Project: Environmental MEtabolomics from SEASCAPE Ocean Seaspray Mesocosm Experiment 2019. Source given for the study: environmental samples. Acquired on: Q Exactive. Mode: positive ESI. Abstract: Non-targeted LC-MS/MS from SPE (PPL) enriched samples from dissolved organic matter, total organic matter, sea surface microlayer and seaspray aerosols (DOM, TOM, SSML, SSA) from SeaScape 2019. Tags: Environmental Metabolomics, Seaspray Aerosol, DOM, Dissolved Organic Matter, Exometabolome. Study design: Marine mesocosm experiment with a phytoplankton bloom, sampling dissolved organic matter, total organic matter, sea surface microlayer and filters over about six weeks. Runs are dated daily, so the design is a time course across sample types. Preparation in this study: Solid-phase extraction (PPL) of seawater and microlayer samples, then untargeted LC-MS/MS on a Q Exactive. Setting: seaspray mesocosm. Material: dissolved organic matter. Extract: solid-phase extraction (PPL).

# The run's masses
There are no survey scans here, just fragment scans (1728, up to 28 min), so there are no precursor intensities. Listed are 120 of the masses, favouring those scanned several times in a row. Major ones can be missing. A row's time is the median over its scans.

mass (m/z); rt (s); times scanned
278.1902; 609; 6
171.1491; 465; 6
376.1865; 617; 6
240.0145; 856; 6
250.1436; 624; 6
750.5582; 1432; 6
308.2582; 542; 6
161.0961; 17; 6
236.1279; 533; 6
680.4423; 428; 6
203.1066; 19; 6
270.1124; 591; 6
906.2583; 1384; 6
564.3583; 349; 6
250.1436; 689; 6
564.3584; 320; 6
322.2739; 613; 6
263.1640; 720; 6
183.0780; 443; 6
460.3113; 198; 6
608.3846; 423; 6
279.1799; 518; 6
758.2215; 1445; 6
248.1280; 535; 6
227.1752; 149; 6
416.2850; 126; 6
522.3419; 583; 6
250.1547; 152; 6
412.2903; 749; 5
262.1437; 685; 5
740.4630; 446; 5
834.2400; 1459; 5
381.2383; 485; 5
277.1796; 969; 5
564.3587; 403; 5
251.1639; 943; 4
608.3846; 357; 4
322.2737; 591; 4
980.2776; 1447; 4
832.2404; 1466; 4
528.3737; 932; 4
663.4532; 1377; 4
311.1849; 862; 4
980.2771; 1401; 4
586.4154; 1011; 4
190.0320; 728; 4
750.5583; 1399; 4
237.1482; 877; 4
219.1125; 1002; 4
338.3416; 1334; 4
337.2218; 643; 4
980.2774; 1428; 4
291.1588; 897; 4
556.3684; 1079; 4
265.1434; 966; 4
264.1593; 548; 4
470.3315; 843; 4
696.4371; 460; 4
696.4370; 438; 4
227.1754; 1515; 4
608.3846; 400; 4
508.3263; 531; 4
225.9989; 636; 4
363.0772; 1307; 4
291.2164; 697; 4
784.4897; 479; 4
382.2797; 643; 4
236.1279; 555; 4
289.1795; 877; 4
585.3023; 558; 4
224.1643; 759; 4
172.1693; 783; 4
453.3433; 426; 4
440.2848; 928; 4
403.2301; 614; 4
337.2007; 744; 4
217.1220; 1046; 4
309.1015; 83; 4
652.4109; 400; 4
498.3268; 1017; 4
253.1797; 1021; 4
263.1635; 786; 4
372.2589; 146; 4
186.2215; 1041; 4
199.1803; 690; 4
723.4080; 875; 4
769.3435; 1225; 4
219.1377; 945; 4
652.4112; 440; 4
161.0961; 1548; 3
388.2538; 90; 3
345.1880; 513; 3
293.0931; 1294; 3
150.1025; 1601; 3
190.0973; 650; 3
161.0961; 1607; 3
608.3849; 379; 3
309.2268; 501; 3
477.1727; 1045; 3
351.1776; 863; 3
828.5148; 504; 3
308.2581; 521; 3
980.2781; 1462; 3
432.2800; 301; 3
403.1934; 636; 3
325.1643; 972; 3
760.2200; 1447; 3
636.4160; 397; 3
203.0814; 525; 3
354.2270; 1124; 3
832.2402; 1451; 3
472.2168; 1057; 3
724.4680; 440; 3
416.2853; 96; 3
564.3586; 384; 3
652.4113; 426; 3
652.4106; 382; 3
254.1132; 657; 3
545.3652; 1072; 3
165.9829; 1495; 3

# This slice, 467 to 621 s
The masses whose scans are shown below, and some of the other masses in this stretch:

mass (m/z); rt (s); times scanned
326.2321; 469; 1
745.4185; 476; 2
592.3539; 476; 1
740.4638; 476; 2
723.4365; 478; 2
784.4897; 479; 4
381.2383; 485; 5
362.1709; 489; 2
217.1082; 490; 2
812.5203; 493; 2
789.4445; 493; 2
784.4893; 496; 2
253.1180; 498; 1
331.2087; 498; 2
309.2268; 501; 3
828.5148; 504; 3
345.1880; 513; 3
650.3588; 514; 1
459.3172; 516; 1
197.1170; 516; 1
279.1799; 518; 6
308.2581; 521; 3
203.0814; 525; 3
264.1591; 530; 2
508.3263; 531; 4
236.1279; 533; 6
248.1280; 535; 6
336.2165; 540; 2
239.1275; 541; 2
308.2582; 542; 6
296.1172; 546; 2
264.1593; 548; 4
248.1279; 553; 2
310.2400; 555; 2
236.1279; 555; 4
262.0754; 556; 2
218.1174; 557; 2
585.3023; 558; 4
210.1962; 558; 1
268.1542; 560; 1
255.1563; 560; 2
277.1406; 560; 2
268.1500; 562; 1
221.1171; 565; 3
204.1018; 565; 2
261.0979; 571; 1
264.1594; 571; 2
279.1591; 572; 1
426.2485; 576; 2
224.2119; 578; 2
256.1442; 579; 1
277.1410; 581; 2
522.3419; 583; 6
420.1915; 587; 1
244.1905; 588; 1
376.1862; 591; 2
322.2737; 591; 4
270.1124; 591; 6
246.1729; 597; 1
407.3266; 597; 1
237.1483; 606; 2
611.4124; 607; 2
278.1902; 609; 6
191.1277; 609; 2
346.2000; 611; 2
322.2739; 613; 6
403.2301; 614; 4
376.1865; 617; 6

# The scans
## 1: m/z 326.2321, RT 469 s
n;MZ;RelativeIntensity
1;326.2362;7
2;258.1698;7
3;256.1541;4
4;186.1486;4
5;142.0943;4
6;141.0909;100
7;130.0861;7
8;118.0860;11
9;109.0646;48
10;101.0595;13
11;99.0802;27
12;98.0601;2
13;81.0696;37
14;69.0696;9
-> The ion is C18H32NO4+.
Peaks: 258.1698 C13H24NO4+; 141.0909 C8H13O2+; 130.0861 C6H12NO2+; 118.0860 C5H12NO2+; 109.0646 C7H9O+; 101.0595 C5H9O2+; 99.0802 C6H11O+; 81.0696 C6H9+; 69.0696 C5H9+

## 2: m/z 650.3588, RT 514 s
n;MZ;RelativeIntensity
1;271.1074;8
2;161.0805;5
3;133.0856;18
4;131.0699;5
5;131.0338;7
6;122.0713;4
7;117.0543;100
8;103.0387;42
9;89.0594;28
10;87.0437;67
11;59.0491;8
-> Ion C27H56NO16+, likely [M+NH4]+ of C27H52O16; structure open. Class: Carboxylic acids and derivatives.
Peaks: 161.0805 C7H13O4+; 133.0856 C6H13O3+; 131.0699 C6H11O3+; 131.0338 C5H7O4+; 117.0543 C5H9O3+; 103.0387 C4H7O3+; 89.0594 C4H9O2+; 87.0437 C4H7O2+; 59.0491 C3H7O+

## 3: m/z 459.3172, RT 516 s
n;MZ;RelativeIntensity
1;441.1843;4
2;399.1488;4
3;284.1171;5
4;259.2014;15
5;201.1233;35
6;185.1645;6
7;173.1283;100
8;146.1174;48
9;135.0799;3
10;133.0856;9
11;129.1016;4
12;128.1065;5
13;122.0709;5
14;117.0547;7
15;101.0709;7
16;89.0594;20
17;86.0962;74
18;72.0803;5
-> Ion C22H43N4O6+, likely [M+H]+ of C22H42N4O6; structure open. Class: Polypeptides.
Peaks: 259.2014 C13H27N2O3+; 201.1233 C9H17N2O3+; 185.1645 C10H21N2O+; 173.1283 C8H17N2O2+; 146.1174 C7H16NO2+; 129.1016 C6H13N2O+; 128.1065 C7H14NO+; 122.0709 C6H8N3+; 117.0547 C5H9O3+; 101.0709 C4H9N2O+; 86.0962 C5H12N+; 72.0803 C4H10N+

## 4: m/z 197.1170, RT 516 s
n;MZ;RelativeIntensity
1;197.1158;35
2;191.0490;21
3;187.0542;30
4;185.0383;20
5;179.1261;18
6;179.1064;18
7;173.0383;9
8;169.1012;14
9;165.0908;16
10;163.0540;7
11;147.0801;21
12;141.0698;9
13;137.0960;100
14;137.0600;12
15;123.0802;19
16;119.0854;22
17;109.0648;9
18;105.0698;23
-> Ion C11H17O3+, likely [M+H]+ of C11H16O3; structure open.
Peaks: 197.1158 C11H17O3+ (precursor); 179.1064 C11H15O2+; 165.0908 C10H13O2+; 147.0801 C10H11O+; 137.0960 C9H13O+; 137.0600 C8H9O2+; 123.0802 C8H11O+; 119.0854 C9H11+; 109.0648 C7H9O+; 105.0698 C8H9+

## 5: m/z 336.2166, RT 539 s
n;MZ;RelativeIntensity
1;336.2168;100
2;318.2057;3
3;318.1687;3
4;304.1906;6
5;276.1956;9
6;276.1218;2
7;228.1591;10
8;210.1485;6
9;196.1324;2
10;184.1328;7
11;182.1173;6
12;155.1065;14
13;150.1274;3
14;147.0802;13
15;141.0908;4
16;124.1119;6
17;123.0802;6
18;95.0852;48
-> Ion C19H30NO4+, likely [M+H]+ of C19H29NO4; structure open. Class: Phenol ethers.
Peaks: 336.2168 C19H30NO4+ (precursor); 318.2057 C19H28NO3+; 304.1906 C18H26NO3+; 276.1956 C17H26NO2+; 228.1591 C12H22NO3+; 210.1485 C12H20NO2+; 196.1324 C11H18NO2+; 184.1328 C10H18NO2+; 182.1173 C10H16NO2+; 155.1065 C9H15O2+; 150.1274 C10H16N+; 147.0802 C10H11O+; 141.0908 C8H13O2+; 124.1119 C8H14N+; 123.0802 C8H11O+; 95.0852 C7H11+

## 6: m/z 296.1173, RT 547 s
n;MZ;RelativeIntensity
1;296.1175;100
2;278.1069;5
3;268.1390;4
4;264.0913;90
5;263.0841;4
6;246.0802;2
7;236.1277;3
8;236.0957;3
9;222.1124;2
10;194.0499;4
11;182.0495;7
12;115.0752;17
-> Mass differences fit CH4O to 264.0913. Small ions: 115.0752 C6H11O2+.

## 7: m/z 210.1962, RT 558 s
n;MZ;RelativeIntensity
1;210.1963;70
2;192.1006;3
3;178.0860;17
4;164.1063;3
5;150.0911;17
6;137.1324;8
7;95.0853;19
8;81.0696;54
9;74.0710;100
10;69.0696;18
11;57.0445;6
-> Ion C12H24N3+, likely [M+H]+ of C12H23N3; structure open.
Structure candidates for C12H23N3 [M+H]+, most likely first: 21% CC(C)=CCCC(C)=CCN(C)C(=N)N (in silico); 79% none of these
Peaks: 210.1963 C12H24N3+ (precursor); 137.1324 C10H17+; 95.0853 C7H11+; 81.0696 C6H9+; 69.0696 C5H9+; 57.0445 C2H5N2+

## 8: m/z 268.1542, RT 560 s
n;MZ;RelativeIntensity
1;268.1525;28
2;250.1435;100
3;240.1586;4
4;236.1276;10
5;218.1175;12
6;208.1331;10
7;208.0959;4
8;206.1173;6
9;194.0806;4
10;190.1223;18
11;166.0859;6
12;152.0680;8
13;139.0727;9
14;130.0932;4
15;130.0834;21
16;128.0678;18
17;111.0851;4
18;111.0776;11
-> The ion is C14H22NO4+.
Peaks: 268.1525 C14H22NO4+ (precursor); 250.1435 C14H20NO3+; 240.1586 C13H22NO3+; 236.1276 C13H18NO3+; 218.1175 C13H16NO2+; 208.1331 C12H18NO2+; 208.0959 C11H14NO3+; 206.1173 C12H16NO2+; 190.1223 C12H16NO+; 166.0859 C9H12NO2+

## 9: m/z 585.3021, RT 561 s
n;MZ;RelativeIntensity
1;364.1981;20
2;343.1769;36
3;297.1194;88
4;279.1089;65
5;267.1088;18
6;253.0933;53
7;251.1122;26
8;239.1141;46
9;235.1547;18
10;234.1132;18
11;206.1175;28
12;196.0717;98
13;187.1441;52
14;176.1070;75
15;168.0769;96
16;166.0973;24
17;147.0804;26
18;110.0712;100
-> Ion C29H41N6O7+, likely [M+H]+ of C29H40N6O7; structure open.
Peaks: 364.1981 C17H26N5O4+; 297.1194 C12H17N4O5+; 279.1089 C12H15N4O4+; 267.1088 C11H15N4O4+; 253.0933 C10H13N4O4+; 251.1122 C10H19O7+; 239.1141 C10H15N4O3+; 235.1547 C12H19N4O+; 206.1175 C12H16NO2+; 196.0717 C8H10N3O3+; 187.1441 C9H19N2O2+; 176.1070 C11H14NO+; 168.0769 C7H10N3O2+; 166.0973 C8H12N3O+; 147.0804 C10H11O+; 110.0712 C5H8N3+

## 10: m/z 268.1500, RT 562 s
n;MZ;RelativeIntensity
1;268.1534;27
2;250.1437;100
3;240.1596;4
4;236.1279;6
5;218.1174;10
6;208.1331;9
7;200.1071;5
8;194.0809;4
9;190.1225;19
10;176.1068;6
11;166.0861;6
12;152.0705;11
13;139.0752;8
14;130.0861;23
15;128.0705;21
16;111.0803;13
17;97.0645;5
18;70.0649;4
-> Small ions: 130.0861 C6H12NO2+, 128.0705 C6H10NO2+, 111.0803 C7H11O+.

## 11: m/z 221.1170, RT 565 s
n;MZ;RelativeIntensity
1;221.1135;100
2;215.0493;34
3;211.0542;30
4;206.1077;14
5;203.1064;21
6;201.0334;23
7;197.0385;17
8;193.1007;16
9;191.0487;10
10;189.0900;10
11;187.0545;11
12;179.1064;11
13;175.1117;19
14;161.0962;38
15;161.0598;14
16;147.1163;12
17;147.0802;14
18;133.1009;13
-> Tentative composition C13H17O3+.
Peaks: 203.1064 C13H15O2+; 189.0900 C12H13O2+; 179.1064 C11H15O2+; 175.1117 C12H15O+; 161.0962 C11H13O+; 161.0598 C10H9O2+; 147.1163 C11H15+; 147.0802 C10H11O+; 133.1009 C10H13+

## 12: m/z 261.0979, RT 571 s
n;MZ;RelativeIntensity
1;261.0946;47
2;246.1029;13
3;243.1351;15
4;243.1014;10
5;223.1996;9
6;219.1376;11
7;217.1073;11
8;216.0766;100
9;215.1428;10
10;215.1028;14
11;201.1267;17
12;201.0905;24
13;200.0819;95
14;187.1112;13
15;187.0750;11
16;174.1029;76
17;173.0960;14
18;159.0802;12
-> Ion C12H13N4O3+, likely [M+H]+ of C12H12N4O3; structure open. A better scan would help confirm this.
Peaks: 217.1073 C11H13N4O+; 216.0766 C11H10N3O2+; 200.0819 C11H10N3O+; 174.1029 C10H12N3+

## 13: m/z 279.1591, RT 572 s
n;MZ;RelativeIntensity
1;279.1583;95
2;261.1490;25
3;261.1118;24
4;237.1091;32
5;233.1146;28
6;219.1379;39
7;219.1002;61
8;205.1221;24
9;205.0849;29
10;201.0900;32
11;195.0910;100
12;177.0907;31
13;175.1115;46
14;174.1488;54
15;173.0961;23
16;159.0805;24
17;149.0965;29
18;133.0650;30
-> Ion C16H23O4+, likely [M+H]+ of C16H22O4; structure open.
Peaks: 279.1583 C16H23O4+ (precursor); 261.1490 C16H21O3+; 219.1379 C14H19O2+; 205.1221 C13H17O2+; 205.0849 C12H13O3+; 201.0900 C13H13O2+; 177.0907 C11H13O2+; 175.1115 C12H15O+; 173.0961 C12H13O+; 159.0805 C11H11O+; 149.0965 C10H13O+; 133.0650 C9H9O+

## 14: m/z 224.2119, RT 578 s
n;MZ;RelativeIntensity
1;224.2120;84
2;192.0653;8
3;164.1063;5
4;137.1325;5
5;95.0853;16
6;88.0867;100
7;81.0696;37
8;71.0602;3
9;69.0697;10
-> Ion C13H26N3+, likely [M+H]+ of C13H25N3; structure open.
Peaks: 224.2120 C13H26N3+ (precursor); 137.1325 C10H17+; 95.0853 C7H11+; 88.0867 C3H10N3+; 81.0696 C6H9+; 69.0697 C5H9+

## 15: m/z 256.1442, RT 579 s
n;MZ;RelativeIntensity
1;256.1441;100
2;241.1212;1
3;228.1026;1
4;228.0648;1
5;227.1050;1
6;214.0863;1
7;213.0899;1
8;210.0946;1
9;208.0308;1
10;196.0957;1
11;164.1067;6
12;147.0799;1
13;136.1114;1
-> The ion is C15H18N3O+.
Structure candidates for C15H17N3O [M+H]+, most likely first: 19% Metralindole, COc1ccc2c(c1)c1c3n2CCN(C)C3=NCC1; 9% CCCc1cc2c(n1C)C(=O)Nc1ccccc1N2; 5% CCCc1nc(N)c(C#N)c(-c2ccco2)c1CC; 4% 3-butyl-2-methyl-1H-pyrimido[1,2-a]benzimidazol-4-one, CCCCc1c(C)[nH]c2nc3ccccc3n2c1=O; 63% none of these
Peaks: 256.1441 C15H18N3O+ (precursor); 241.1212 C14H15N3O+•; 227.1050 C13H13N3O+•; 213.0899 C12H11N3O+•; 164.1067 C10H14NO+; 147.0799 C10H11O+; 136.1114 C9H14N+

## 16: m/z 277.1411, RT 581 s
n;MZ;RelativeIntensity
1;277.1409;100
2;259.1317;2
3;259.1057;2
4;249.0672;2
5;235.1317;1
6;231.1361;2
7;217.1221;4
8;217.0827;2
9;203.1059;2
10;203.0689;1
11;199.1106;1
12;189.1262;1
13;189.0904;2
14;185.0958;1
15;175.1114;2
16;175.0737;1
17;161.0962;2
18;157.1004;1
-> Tentative composition C14H22NaO4+. A better scan would help confirm this.
Peaks: 277.1409 C14H22NaO4+ (precursor); 235.1317 C14H19O3+; 231.1361 C13H20NaO2+; 217.1221 C14H17O2+; 217.0827 C11H14NaO3+; 203.1059 C13H15O2+; 199.1106 C14H15O+; 189.1262 C13H17O+; 189.0904 C12H13O2+; 185.0958 C13H13O+; 175.1114 C12H15O+; 161.0962 C11H13O+; 157.1004 C12H13+

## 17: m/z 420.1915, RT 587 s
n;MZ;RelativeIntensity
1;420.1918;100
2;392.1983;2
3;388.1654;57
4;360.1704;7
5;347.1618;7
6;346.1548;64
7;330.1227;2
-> Ion C24H26N3O4+, likely [M+H]+ of C24H25N3O4; structure open.
Peaks: 420.1918 C24H26N3O4+ (precursor); 388.1654 C23H22N3O3+; 360.1704 C22H22N3O2+; 347.1618 C21H21N3O2+•; 346.1548 C21H20N3O2+

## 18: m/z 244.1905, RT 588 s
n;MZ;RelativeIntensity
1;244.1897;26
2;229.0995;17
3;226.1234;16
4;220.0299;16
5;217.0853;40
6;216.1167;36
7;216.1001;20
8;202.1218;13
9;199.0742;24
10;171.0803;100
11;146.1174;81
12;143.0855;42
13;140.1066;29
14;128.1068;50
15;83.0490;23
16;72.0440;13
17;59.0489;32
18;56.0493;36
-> Tentative composition C13H26NO3+.

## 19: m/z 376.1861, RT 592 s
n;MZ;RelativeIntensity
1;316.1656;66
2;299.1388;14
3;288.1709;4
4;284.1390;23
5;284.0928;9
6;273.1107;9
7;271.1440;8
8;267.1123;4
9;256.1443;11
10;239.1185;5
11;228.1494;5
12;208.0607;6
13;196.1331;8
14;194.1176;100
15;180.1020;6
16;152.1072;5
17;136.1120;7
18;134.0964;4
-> The ion is C19H26N3O5+.
Peaks: 316.1656 C17H22N3O3+; 299.1388 C17H19N2O3+; 288.1709 C16H22N3O2+; 284.1390 C16H18N3O2+; 271.1440 C16H19N2O2+; 267.1123 C16H15N2O2+; 256.1443 C15H18N3O+; 228.1494 C14H18N3+; 208.0607 C10H10NO4+; 196.1331 C11H18NO2+; 194.1176 C11H16NO2+; 180.1020 C10H14NO2+; 152.1072 C9H14NO+; 136.1120 C9H14N+; 134.0964 C9H12N+

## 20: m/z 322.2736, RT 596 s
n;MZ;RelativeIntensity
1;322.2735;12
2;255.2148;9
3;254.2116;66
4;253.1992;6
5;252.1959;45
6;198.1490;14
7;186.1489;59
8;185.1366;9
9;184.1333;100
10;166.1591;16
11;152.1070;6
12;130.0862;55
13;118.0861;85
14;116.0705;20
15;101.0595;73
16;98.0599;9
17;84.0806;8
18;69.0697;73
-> Ion C20H36NO2+, likely [M+H]+ of C20H35NO2; structure open.
Peaks: 322.2735 C20H36NO2+ (precursor); 254.2116 C15H28NO2+; 252.1959 C15H26NO2+; 198.1490 C11H20NO2+; 186.1489 C10H20NO2+; 184.1333 C10H18NO2+; 166.1591 C11H20N+; 152.1070 C9H14NO+; 130.0862 C6H12NO2+; 118.0861 C5H12NO2+; 116.0705 C5H10NO2+; 101.0595 C5H9O2+; 98.0599 C5H8NO+; 84.0806 C5H10N+; 69.0697 C5H9+

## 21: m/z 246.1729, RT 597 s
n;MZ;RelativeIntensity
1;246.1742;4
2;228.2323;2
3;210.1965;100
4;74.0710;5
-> Tentative composition C12H25ClN3+.
Structure candidates for C12H24ClN3 [M+H]+, most likely first: 14% 3-chloro-2-hexyl-4-(2-methylpropyl)-3H-1,2,4-triazole, CCCCCCN1N=CN(CC(C)C)C1Cl; 5% 4-butyl-3-chloro-2-hexyl-3H-1,2,4-triazole, CCCCCCN1N=CN(CCCC)C1Cl; 81% none of these
Peaks: 246.1742 C12H25ClN3+ (precursor); 210.1965 C12H24N3+

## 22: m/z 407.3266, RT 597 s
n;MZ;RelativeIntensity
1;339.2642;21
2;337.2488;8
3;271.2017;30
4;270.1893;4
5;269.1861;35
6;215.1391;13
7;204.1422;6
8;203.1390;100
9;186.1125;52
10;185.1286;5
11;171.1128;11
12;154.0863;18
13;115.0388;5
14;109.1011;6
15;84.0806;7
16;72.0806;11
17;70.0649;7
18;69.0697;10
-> Tentative composition C24H43N2O3+.
Peaks: 339.2642 C19H35N2O3+; 337.2488 C19H33N2O3+; 271.2017 C14H27N2O3+; 269.1861 C14H25N2O3+; 215.1391 C10H19N2O3+; 203.1390 C9H19N2O3+; 186.1125 C9H16NO3+; 185.1286 C9H17N2O2+; 171.1128 C8H15N2O2+; 154.0863 C8H12NO2+; 115.0388 C5H7O3+; 109.1011 C8H13+; 84.0806 C5H10N+; 72.0806 C4H10N+; 70.0649 C4H8N+; 69.0697 C5H9+

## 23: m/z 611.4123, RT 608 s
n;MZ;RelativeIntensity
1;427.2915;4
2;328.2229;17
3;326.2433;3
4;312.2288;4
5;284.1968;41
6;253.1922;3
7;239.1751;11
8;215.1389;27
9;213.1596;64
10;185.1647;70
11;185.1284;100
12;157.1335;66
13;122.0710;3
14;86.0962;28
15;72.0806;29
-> Ion C30H55N6O7+, likely [M+H]+ of C30H54N6O7; structure open. Class: Carboxylic acids and derivatives.
Peaks: 427.2915 C21H39N4O5+; 328.2229 C16H30N3O4+; 284.1968 C14H26N3O3+; 239.1751 C13H23N2O2+; 215.1389 C10H19N2O3+; 213.1596 C11H21N2O2+; 185.1647 C10H21N2O+; 185.1284 C9H17N2O2+; 157.1335 C8H17N2O+; 86.0962 C5H12N+; 72.0806 C4H10N+

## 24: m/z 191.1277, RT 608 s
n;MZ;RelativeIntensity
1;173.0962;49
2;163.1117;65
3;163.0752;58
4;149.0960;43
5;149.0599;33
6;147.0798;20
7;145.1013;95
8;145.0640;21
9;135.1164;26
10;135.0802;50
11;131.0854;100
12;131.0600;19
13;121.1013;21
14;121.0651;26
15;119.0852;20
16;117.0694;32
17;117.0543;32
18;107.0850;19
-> The ion is C9H19O4+. A better scan would help confirm this.

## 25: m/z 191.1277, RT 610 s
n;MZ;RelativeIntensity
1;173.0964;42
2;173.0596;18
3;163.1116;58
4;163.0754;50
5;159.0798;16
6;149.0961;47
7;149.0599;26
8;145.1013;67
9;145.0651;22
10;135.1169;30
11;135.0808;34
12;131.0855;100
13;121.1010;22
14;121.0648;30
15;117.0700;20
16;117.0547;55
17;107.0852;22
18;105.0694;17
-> The ion is C9H19O4+. A better scan would help confirm this.

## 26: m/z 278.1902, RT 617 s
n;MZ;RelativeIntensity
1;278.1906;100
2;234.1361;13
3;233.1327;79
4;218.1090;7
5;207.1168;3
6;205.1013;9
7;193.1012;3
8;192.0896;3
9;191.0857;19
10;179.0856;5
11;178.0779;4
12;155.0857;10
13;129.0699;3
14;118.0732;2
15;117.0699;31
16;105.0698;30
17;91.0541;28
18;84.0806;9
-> Amitriptyline, C20H23N, [M+H]+, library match (level 2). SMILES CN(C)CCC=C1c2ccccc2CCc2ccccc21. Belongs to Benzenoids > Dibenzocycloheptenes.
Peaks: 278.1906 C20H24N+ (precursor); 233.1327 C18H17+; 207.1168 C16H15+ from *C=C1c2ccccc2CCc2ccccc21; 205.1013 C16H13+ from *C=C1c2ccccc2CCc2ccccc21; 193.1012 C15H13+; 191.0857 C15H11+; 179.0856 C14H11+; 155.0857 C12H11+; 129.0699 C10H9+; 117.0699 C9H9+; 105.0698 C8H9+; 91.0541 C7H7+ benzyl/tropylium; 84.0806 C5H10N+

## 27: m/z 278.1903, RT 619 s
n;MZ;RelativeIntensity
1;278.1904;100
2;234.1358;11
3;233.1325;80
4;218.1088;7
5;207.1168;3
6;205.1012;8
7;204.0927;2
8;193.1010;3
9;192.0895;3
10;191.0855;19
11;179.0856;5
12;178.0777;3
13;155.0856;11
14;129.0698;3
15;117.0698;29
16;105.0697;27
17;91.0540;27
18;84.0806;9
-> [M+H]+ of Amitriptyline (C20H23N); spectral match. CN(C)CCC=C1c2ccccc2CCc2ccccc21.
Peaks: 278.1904 C20H24N+ (precursor); 233.1325 C18H17+; 207.1168 C16H15+ from *C=C1c2ccccc2CCc2ccccc21; 205.1012 C16H13+ from *C=C1c2ccccc2CCc2ccccc21; 193.1010 C15H13+; 191.0855 C15H11+; 179.0856 C14H11+; 155.0856 C12H11+; 129.0698 C10H9+; 117.0698 C9H9+; 105.0697 C8H9+; 91.0540 C7H7+ benzyl/tropylium; 84.0806 C5H10N+

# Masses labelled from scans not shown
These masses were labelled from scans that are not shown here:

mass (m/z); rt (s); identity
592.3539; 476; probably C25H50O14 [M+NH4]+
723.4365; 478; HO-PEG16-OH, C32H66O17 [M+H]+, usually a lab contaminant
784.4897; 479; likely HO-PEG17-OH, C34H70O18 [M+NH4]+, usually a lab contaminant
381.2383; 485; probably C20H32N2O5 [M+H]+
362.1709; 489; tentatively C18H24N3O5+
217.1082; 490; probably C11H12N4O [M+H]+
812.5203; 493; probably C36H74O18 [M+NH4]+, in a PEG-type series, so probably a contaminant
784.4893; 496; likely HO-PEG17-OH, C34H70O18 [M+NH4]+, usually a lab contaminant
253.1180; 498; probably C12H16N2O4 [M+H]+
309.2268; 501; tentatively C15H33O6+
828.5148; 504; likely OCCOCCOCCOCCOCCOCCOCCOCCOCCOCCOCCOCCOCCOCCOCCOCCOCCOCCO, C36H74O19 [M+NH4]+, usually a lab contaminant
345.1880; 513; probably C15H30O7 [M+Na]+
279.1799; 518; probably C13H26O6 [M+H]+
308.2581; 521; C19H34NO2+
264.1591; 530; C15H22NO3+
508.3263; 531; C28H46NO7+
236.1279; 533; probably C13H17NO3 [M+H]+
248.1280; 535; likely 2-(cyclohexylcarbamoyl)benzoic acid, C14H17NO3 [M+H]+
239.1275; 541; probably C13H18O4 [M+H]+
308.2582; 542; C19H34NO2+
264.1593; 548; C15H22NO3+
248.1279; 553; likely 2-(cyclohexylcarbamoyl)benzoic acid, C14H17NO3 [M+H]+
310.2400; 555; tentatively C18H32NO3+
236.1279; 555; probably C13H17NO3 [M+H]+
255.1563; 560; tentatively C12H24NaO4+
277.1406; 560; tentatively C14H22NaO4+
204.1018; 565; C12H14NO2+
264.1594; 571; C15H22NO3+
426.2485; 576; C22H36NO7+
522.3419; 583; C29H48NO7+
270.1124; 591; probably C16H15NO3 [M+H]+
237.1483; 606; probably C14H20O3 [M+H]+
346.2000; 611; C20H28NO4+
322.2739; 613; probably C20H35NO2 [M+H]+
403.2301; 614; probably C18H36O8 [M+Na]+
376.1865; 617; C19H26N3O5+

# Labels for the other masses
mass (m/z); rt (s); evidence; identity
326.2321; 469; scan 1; C18H32NO4+
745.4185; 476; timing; probably [M+Na]+ of the molecule that gives 723.4365 (HO-PEG16-OH), usually a lab contaminant
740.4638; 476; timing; probably [M+NH4]+ of the molecule that gives 723.4365 (HO-PEG16-OH), usually a lab contaminant
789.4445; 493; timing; probably [M+Na]+ of the molecule that gives 784.4893 (likely HO-PEG17-OH), usually a lab contaminant
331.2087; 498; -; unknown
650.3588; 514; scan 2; probably C27H52O16 [M+NH4]+
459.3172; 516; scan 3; probably C22H42N4O6 [M+H]+
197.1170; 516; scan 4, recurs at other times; probably C11H16O3 [M+H]+ (perhaps background, or a peak's tail)
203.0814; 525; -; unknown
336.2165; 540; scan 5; probably C19H29NO4 [M+H]+
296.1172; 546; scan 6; unknown
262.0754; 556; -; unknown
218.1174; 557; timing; probably [M+H-H2O]+ of the molecule that gives 236.1279 (C13H17NO3)
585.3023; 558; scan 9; probably C29H40N6O7 [M+H]+
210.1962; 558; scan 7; probably C12H23N3 [M+H]+
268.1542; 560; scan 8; C14H22NO4+
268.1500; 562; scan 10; unknown
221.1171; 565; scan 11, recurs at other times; tentatively C13H17O3+ (perhaps background, or a peak's tail)
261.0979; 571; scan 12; probably C12H12N4O3 [M+H]+
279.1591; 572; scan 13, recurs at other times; probably C16H22O4 [M+H]+ (perhaps background, or a peak's tail)
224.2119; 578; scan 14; probably C13H25N3 [M+H]+
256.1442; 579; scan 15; C15H18N3O+
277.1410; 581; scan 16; tentatively C14H22NaO4+
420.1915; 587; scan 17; probably C24H25N3O4 [M+H]+
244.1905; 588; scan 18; tentatively C13H26NO3+
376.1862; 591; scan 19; C19H26N3O5+
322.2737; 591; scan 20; probably C20H35NO2 [M+H]+
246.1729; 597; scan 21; tentatively C12H25ClN3+
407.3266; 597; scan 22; tentatively C24H43N2O3+
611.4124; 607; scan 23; probably C30H54N6O7 [M+H]+
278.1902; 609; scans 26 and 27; putatively Amitriptyline, C20H23N [M+H]+
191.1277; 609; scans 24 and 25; probably C9H19O4+

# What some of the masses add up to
- At 478 s, 3 masses probably come from one molecule, HO-PEG16-OH (C32H66O17), usually a lab contaminant: 723.4365 [M+H]+, 745.4185 [M+Na]+ and 740.4638 [M+NH4]+.
- At 496 s, 2 masses probably come from one molecule, likely HO-PEG17-OH (C34H70O18), usually a lab contaminant: 784.4893 [M+NH4]+ and 789.4445 [M+Na]+.
- At 555 s, 2 masses probably come from one molecule, C13H17NO3: 236.1279 [M+H]+ and 218.1174 [M+H-H2O]+.